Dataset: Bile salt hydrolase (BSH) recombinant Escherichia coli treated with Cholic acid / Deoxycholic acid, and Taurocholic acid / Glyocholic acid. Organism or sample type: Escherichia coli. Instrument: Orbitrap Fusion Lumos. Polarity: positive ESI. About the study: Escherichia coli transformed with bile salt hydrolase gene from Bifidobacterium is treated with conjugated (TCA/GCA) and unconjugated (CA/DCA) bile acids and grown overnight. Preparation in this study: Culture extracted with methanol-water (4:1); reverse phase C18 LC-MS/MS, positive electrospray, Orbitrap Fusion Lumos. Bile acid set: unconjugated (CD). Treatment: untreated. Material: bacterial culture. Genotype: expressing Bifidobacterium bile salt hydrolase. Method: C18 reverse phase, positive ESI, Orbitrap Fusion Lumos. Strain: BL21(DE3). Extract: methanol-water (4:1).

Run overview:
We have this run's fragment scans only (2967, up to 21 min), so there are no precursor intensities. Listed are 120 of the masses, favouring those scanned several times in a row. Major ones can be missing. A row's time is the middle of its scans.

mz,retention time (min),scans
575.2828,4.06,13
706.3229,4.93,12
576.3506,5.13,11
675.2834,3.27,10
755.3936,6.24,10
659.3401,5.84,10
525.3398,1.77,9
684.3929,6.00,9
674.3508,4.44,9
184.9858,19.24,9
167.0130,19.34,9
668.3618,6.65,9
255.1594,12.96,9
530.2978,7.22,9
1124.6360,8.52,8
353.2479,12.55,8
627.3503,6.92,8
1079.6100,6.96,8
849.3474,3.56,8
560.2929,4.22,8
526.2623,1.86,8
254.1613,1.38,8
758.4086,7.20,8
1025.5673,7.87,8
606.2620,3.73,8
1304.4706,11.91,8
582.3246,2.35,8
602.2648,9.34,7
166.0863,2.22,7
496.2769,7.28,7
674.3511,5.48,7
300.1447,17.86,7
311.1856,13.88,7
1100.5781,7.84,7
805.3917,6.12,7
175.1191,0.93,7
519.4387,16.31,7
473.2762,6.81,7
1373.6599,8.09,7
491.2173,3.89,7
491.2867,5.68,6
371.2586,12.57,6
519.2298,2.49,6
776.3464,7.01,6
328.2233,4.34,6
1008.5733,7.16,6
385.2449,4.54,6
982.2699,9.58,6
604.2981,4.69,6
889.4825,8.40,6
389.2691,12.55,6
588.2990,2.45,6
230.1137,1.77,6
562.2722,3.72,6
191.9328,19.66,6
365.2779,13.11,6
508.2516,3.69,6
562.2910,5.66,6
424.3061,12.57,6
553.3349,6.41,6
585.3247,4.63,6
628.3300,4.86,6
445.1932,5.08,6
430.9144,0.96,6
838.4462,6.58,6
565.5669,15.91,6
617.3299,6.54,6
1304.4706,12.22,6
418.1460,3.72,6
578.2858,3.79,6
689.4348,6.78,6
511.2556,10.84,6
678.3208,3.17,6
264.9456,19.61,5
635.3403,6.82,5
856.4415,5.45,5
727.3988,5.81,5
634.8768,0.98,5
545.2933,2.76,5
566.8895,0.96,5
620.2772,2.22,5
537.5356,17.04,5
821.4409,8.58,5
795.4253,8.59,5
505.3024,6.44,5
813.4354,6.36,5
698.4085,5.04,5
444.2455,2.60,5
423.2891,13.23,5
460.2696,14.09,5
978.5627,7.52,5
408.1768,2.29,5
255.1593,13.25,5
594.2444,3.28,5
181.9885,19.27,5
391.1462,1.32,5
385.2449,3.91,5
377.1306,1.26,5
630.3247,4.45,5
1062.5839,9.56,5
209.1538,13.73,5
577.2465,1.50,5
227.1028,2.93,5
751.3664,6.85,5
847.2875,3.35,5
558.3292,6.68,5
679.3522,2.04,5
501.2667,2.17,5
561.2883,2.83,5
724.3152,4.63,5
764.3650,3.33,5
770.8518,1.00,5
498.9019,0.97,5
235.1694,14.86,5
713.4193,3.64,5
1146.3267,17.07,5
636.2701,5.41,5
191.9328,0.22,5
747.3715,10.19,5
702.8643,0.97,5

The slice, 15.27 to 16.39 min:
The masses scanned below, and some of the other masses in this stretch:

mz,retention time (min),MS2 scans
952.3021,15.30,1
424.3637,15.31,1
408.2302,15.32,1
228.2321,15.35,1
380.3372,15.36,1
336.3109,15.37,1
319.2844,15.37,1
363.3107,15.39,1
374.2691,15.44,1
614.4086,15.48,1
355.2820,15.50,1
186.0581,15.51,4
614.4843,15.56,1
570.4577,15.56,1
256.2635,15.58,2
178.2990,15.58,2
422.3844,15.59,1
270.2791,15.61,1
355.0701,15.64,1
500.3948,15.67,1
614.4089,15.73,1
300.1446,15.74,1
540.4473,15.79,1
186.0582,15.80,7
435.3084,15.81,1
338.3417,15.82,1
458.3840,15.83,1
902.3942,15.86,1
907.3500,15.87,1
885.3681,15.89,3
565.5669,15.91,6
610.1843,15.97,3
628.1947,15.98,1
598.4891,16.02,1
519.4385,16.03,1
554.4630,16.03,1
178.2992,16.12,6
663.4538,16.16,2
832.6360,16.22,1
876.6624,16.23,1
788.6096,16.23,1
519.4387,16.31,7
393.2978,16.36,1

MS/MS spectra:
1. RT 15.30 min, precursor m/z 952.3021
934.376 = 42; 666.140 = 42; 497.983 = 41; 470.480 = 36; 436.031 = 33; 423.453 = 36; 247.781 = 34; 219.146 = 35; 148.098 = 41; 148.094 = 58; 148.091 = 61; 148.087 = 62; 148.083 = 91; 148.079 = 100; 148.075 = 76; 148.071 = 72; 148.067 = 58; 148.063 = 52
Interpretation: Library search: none. Formula: undetermined.

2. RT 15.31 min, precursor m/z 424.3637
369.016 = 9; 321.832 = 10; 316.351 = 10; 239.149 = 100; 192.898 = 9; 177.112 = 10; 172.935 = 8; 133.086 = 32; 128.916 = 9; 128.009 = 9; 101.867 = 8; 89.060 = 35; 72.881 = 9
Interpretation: Tentative composition C22H50NO6+. The call may need more than this one scan.
Annotated peaks: 239.149 C10H23O6+
Structure candidates for C22H46O6 [M+NH4]+, most likely first: Laureth-5, CCCCCCCCCCCCOCCOCCOCCOCCOCCO (0.18) | CCCCCCCCCCC(C)OCCOCCOCCOCCOCCO (0.14) | CCCCCCCCCC(CC)OCCOCCOCCOCCOCCO (0.07) | something else (0.61)

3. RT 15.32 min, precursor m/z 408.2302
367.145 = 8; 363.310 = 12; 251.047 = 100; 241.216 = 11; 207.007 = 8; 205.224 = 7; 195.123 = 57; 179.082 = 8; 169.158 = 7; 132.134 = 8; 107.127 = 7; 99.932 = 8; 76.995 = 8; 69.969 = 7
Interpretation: Tentatively Isodecyl diphenyl phosphate, CC(C)CCCCCCCOP(=O)(Oc1ccccc1)Oc1ccccc1 or a related isomer (C22H31O4P, [M+NH4]+).
Annotated peaks: 169.158 C11H21O+ | 251.047 C12H12O4P+
Structure candidates for C22H31O4P [M+NH4]+, most likely first: Isodecyl diphenyl phosphate, CC(C)CCCCCCCOP(=O)(Oc1ccccc1)Oc1ccccc1 (0.36) | something else (0.64)

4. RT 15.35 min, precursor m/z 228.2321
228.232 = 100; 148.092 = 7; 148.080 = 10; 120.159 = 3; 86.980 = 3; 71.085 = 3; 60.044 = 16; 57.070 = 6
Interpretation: C14H30NO+; most likely C14H29NO as [M+H]+. No structure assigned.

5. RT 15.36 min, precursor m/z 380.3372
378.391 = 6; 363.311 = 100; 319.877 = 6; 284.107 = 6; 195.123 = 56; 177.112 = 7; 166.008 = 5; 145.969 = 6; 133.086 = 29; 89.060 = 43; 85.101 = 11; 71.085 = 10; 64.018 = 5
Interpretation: Likely 3,6,9,12-Tetraoxatetracosan-1-ol, CCCCCCCCCCCCOCCOCCOCCOCCO or a close isomer (C20H42O5, [M+NH4]+). Likely class: Organooxygen compounds.
Annotated peaks: 71.085 C5H11+ | 85.101 C6H13+ | 195.123 C8H19O5+ | 363.311 C20H43O5+ (loss of NH3)

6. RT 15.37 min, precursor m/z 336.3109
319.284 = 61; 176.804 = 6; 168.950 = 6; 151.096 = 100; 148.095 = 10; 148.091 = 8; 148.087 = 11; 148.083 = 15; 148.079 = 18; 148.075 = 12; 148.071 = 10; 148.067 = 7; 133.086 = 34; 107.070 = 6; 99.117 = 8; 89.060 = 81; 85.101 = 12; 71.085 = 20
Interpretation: Tentatively Triethylene Glycol Monododecyl Ether, CCCCCCCCCCCCOCCOCCOCCO or a related isomer (C18H38O4, [M+NH4]+).
Annotated peaks: 71.085 C5H11+ | 85.101 C6H13+ | 99.117 C7H15+ | 107.070 C4H11O3+ | 151.096 C6H15O4+ | 319.284 C18H39O4+ (loss of NH3)

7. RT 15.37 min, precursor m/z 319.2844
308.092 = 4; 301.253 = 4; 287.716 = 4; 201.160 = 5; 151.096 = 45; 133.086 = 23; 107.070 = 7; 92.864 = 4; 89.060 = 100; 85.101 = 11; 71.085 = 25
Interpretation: Elutes with scan 6, and the two masses fit one molecule, C18H38O4, as [M+NH4]+ there and [M+H]+ here. Triethylene Glycol Monododecyl Ether, C18H38O4, [M+H]+, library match (level 2). SMILES C(CCCCCCCC)CCCOCCOCCOCCO Chain, branch and double-bond positions are not determined.
Annotated peaks: 71.085 C5H11+ | 85.101 C6H13+ | 107.070 C4H11O3+ | 151.096 C6H15O4+

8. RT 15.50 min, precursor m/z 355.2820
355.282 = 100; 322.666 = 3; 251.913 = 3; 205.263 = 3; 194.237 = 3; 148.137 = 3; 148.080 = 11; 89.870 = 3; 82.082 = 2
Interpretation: Composition C19H40NaO4+; not identified further. This ion alone may not settle the call.

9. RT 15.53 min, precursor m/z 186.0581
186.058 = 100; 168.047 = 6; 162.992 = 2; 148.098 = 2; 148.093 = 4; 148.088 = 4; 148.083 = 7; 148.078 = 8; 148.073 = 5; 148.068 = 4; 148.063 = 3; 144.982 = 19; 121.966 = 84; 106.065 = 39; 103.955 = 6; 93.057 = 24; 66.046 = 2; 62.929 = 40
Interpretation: Likely metal adduct ion.

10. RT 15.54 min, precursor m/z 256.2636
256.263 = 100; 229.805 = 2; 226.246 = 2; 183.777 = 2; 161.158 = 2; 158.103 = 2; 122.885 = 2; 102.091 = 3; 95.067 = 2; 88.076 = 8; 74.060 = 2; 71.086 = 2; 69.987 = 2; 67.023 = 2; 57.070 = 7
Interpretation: Tentatively 4-Dodecylmorpholine, CCCCCCCCCCCCN1CCOCC1 or a related isomer (C16H33NO, [M+H]+).
Annotated peaks: 57.070 C4H9+ | 71.086 C5H11+ | 74.060 C3H8NO+ | 88.076 C4H10NO+ | 102.091 C5H12NO+ | 256.263 C16H34NO+ precursor
Structure candidates for C16H33NO [M+H]+, most likely first: 4-Dodecylmorpholine, CCCCCCCCCCCCN1CCOCC1 (0.25) | Palmitamide, CCCCCCCCCCCCCCCC(N)=O (0.05) | something else (0.70)

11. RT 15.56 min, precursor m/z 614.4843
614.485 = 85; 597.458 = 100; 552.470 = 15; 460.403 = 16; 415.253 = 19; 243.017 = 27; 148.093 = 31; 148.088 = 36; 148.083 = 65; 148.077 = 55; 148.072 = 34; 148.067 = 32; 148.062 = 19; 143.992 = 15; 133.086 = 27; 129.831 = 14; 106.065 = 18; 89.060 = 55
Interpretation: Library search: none. Formula: undetermined. Losses from the precursor: NH3 to 597.458. Low-mass fragments fit 133.086 C6H13O3+, 106.065 C7H8N+, 89.060 C4H9O2+. Often a marker: 133.086 (polyethylene glycol unit), 89.060 (polyethylene glycol unit); isomers are possible.

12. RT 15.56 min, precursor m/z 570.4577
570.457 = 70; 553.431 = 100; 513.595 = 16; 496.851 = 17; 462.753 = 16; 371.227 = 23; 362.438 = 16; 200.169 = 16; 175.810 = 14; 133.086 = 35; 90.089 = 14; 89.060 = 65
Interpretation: Tentative composition C29H64NO9+.
Annotated peaks: 89.060 C4H9O2+ | 133.086 C6H13O3+ | 371.227 C16H35O9+ | 553.431 C29H61O9+ (loss of NH3) | 570.457 C29H64NO9+ precursor
Structure candidates for C29H60O9 [M+NH4]+, most likely first: CCCCCCCCCCCCCOCCOCCOCCOCCOCCOCCOCCOCCO (0.12) | something else (0.88)

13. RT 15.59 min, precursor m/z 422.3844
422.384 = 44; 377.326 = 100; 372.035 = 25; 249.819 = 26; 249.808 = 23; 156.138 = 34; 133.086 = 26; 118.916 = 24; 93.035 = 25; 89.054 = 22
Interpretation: Tentative composition C23H52NO5+. A better scan would help confirm this.
Annotated peaks: 156.138 C9H18NO+ | 377.326 C21H45O5+ (loss of C2H7N) | 422.384 C23H52NO5+ precursor

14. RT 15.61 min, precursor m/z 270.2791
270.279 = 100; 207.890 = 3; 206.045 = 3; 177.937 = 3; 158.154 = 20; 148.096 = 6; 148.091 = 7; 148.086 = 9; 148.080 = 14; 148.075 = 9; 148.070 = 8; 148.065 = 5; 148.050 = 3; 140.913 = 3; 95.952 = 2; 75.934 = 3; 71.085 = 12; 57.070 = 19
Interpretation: C17H36NO+; most likely C17H35NO as [M+H]+. No structure assigned.

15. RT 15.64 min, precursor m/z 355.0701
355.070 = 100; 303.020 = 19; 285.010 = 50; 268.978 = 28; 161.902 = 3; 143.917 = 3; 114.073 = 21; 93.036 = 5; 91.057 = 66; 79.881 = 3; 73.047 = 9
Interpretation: Likely siloxane background ion.

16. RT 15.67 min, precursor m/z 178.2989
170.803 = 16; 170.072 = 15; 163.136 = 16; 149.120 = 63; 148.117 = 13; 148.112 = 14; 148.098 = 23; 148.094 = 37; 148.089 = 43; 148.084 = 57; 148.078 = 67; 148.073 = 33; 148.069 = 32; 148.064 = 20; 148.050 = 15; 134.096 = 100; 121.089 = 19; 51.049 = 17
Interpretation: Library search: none. Formula: undetermined.

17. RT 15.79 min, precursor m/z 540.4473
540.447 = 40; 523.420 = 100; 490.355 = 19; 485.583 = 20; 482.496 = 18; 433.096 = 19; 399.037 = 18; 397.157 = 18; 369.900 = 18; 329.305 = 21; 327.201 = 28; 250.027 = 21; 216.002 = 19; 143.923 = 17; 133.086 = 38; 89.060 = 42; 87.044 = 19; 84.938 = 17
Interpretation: Tentative composition C28H62NO8+. A better scan would help confirm this.

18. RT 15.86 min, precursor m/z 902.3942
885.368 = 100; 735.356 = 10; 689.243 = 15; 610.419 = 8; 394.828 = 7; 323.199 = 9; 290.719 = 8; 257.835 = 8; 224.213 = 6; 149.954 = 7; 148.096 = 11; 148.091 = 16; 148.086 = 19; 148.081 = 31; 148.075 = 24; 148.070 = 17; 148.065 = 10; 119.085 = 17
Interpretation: Tentative composition C53H62NO8P2+. This ion alone may not settle the call.
Annotated peaks: 119.085 C9H11+ | 323.199 C15H32O5P+ | 689.243 C38H43O8P2+ | 885.368 C53H59O8P2+ (loss of NH3)

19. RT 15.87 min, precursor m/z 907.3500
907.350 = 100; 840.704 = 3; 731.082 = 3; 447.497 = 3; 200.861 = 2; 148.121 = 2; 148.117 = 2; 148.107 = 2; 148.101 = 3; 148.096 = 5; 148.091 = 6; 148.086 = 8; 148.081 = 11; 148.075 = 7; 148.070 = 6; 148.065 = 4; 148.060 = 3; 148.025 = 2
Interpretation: Tentative composition C53H58NaO8P2+. This ion alone may not settle the call.

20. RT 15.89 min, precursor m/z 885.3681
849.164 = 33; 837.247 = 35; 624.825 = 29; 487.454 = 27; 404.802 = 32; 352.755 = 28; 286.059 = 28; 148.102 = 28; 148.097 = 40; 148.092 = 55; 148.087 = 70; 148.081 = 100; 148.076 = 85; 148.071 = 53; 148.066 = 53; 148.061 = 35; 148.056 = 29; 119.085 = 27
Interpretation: Tentative composition C53H59O8P2+. A better scan would help confirm this. Much of the strong signal is not assigned to this ion.

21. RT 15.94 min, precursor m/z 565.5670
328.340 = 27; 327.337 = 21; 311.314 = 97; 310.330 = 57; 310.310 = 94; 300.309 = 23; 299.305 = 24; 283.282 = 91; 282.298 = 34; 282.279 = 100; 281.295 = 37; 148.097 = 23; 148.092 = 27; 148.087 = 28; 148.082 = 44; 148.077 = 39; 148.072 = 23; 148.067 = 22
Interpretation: Tentatively N-[2-(hexadecanoylamino)ethyl]octadecanamide, CCCCCCCCCCCCCCCCCC(=O)NCCNC(=O)CCCCCCCCCCCCCCC or a related isomer (C36H72N2O2, [M+H]+). Much of the strong signal is not assigned to this ion.

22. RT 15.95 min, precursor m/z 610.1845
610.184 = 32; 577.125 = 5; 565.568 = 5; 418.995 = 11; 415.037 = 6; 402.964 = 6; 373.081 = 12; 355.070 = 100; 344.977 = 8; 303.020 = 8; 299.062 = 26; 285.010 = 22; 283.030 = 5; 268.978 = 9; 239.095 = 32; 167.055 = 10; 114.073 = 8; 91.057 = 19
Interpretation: Likely siloxane background ion.

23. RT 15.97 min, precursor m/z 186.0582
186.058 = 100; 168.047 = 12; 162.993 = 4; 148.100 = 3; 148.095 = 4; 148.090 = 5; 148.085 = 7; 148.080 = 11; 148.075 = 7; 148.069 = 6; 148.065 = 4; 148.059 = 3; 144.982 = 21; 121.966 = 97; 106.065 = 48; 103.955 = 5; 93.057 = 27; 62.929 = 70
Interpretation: Likely metal adduct ion.

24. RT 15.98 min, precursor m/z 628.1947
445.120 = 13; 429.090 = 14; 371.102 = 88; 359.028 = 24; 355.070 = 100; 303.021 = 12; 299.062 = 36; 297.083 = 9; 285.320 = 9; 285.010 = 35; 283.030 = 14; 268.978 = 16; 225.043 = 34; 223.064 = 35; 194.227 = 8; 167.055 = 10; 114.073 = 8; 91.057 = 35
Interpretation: Likely siloxane background ion.

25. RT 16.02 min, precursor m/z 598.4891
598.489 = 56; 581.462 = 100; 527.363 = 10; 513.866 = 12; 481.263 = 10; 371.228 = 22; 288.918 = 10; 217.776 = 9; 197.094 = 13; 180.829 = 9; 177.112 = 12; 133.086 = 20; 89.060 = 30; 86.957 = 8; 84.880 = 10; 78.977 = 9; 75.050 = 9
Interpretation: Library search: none. Formula: undetermined. Losses from the precursor: NH3 to 581.462. Low-mass fragments fit 133.086 C6H13O3+, 89.060 C4H9O2+. Often a marker: 133.086 (polyethylene glycol unit), 89.060 (polyethylene glycol unit); isomers are possible.

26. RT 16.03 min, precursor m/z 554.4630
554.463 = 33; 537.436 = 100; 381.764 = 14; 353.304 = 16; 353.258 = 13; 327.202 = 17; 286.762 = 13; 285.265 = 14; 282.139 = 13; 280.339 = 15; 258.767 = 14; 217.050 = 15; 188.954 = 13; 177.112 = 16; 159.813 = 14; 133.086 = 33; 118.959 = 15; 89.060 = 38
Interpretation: C29H64NO8+; most likely C29H60O8 as [M+NH4]+. No structure assigned. Likely class: Organooxygen compounds. A better scan would help confirm this.
Annotated peaks: 327.202 C14H31O8+ | 537.436 C29H61O8+ (loss of NH3) | 554.463 C29H64NO8+ precursor
Structure candidates for C29H60O8 [M+NH4]+, most likely first: CCCCCCCCCCCCCCCOCCOCCOCCOCCOCCOCCOCCO (0.46) | CC(C)CCCC(C)CCCC(C)CCOCCOCCOCCOCCOCCOCCOCCO (0.05) | something else (0.49)

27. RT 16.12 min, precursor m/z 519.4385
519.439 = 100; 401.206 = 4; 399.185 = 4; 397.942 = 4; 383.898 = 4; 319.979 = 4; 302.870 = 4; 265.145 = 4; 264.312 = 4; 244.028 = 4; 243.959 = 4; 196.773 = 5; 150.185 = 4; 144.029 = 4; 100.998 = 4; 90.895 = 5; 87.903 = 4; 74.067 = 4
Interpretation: Tentative composition C31H60NaO4+. This ion alone may not settle the call.

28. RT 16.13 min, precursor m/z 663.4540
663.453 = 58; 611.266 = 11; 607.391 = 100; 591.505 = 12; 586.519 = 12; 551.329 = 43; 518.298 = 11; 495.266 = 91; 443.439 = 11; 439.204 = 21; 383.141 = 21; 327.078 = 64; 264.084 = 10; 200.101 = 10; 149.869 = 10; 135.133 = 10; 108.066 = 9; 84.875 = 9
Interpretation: Likely Tris(2,4-di-tert-butylphenyl)phosphate, CC(C)(C)c1ccc(OP(=O)(Oc2ccc(C(C)(C)C)cc2C(C)(C)C)Oc2ccc(C(C)(C)C)cc2C(C)(C)C)c(C(C)(C)C)c1 (C42H63O4P, [M+H]+).
Annotated peaks: 327.078 C18H16O4P+ | 383.141 C22H24O4P+ | 439.204 C26H32O4P+ | 495.266 C30H40O4P+ | 551.329 C34H48O4P+ | 607.391 C38H56O4P+ (loss of C4H8) | 663.453 C42H64O4P+ precursor
Structure candidates for C42H63O4P [M+H]+, most likely first: Tris(2,4-di-tert-butylphenyl)phosphate, CC(C)(C)c1ccc(OP(=O)(Oc2ccc(C(C)(C)C)cc2C(C)(C)C)Oc2ccc(C(C)(C)C)cc2C(C)(C)C)c(C(C)(C)C)c1 (0.71) | something else (0.29)

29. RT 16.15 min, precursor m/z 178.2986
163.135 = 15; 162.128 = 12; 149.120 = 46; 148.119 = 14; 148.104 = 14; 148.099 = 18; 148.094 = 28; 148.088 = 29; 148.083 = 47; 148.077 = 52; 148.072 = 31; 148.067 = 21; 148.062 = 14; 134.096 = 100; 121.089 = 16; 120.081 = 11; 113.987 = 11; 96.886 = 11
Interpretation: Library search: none. Formula: undetermined.

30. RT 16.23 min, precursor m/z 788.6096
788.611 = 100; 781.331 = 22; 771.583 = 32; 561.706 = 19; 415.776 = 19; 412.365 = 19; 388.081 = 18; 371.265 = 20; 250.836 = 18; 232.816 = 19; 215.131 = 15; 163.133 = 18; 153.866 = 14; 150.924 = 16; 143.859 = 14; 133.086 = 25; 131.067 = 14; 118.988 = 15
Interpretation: Tentative composition C40H86NO13+.

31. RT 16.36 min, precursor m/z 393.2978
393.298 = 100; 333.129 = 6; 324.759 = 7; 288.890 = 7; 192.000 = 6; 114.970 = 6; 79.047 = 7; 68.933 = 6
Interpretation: Composition C22H42NaO4+; not identified further. This ion alone may not settle the call.

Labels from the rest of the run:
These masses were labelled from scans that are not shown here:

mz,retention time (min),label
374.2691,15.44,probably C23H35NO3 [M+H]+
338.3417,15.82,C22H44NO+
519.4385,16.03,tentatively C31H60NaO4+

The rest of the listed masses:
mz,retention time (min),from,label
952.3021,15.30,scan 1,unlabelled
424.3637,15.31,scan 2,tentatively C22H50NO6+
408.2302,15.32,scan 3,"tentatively Isodecyl diphenyl phosphate or an isomer, C22H31O4P [M+NH4]+, usually a lab contaminant"
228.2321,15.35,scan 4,probably C14H29NO [M+H]+
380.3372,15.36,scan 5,"likely 3,6,9,12-Tetraoxatetracosan-1-ol or an isomer, C20H42O5 [M+NH4]+, usually a lab contaminant"
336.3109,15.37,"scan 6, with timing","probably [M+NH4]+ of the molecule that gives 319.2844 (putatively Triethylene Glycol Monododecyl Ether or an isomer), usually a lab contaminant"
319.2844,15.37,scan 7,"putatively Triethylene Glycol Monododecyl Ether or an isomer, C18H38O4 [M+H]+, usually a lab contaminant"
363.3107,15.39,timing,"probably [M+H]+ of the molecule that gives 380.3372 (likely 3,6,9,12-Tetraoxatetracosan-1-ol or an isomer), usually a lab contaminant"
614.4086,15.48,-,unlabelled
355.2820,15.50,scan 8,probably C19H40NaO4+
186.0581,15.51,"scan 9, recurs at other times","probably a metal adduct ion (perhaps background, or a peak's tail)"
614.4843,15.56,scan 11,unlabelled
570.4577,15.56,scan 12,tentatively C29H64NO9+
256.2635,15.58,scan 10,"tentatively 4-Dodecylmorpholine or an isomer, C16H33NO [M+H]+, usually a lab contaminant"
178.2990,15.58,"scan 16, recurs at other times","unlabelled (perhaps background, or a peak's tail)"
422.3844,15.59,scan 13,tentatively C23H52NO5+
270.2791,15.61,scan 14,probably C17H35NO [M+H]+
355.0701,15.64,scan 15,probably a siloxane background ion
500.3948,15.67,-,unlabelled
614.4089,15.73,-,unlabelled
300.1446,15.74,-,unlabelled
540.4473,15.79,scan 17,tentatively C28H62NO8+
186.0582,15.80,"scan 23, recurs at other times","probably a metal adduct ion (perhaps background, or a peak's tail)"
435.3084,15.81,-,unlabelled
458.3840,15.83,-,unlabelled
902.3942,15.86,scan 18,tentatively C53H62NO8P2+
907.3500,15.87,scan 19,tentatively C53H58NaO8P2+
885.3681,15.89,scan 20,tentatively C53H59O8P2+ (the spectrum may be mixed)
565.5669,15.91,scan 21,"tentatively N-[2-(hexadecanoylamino)ethyl]octadecanamide or an isomer, C36H72N2O2 [M+H]+ (the spectrum may be mixed), usually a lab contaminant"
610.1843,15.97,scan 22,probably a siloxane background ion
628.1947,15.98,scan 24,probably a siloxane background ion
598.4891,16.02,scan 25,unlabelled
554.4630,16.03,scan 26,probably C29H60O8 [M+NH4]+
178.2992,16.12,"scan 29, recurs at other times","unlabelled (perhaps background, or a peak's tail)"
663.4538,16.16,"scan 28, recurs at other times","likely Tris(2,4-di-tert-butylphenyl)phosphate, C42H63O4P [M+H]+, usually a lab contaminant (perhaps background, or a peak's tail)"
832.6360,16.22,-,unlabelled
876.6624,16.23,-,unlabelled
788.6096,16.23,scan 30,tentatively C40H86NO13+
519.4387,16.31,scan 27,tentatively C31H60NaO4+
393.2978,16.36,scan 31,probably C22H42NaO4+

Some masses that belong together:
- At 15.36 min, 2 masses probably come from one molecule, likely 3,6,9,12-Tetraoxatetracosan-1-ol or an isomer (C20H42O5), usually a lab contaminant: 380.3372 [M+NH4]+ and 363.3107 [M+H]+.
- At 15.37 min, 2 masses probably come from one molecule, putatively Triethylene Glycol Monododecyl Ether or an isomer (C18H38O4), usually a lab contaminant: 319.2844 [M+H]+ and 336.3109 [M+NH4]+.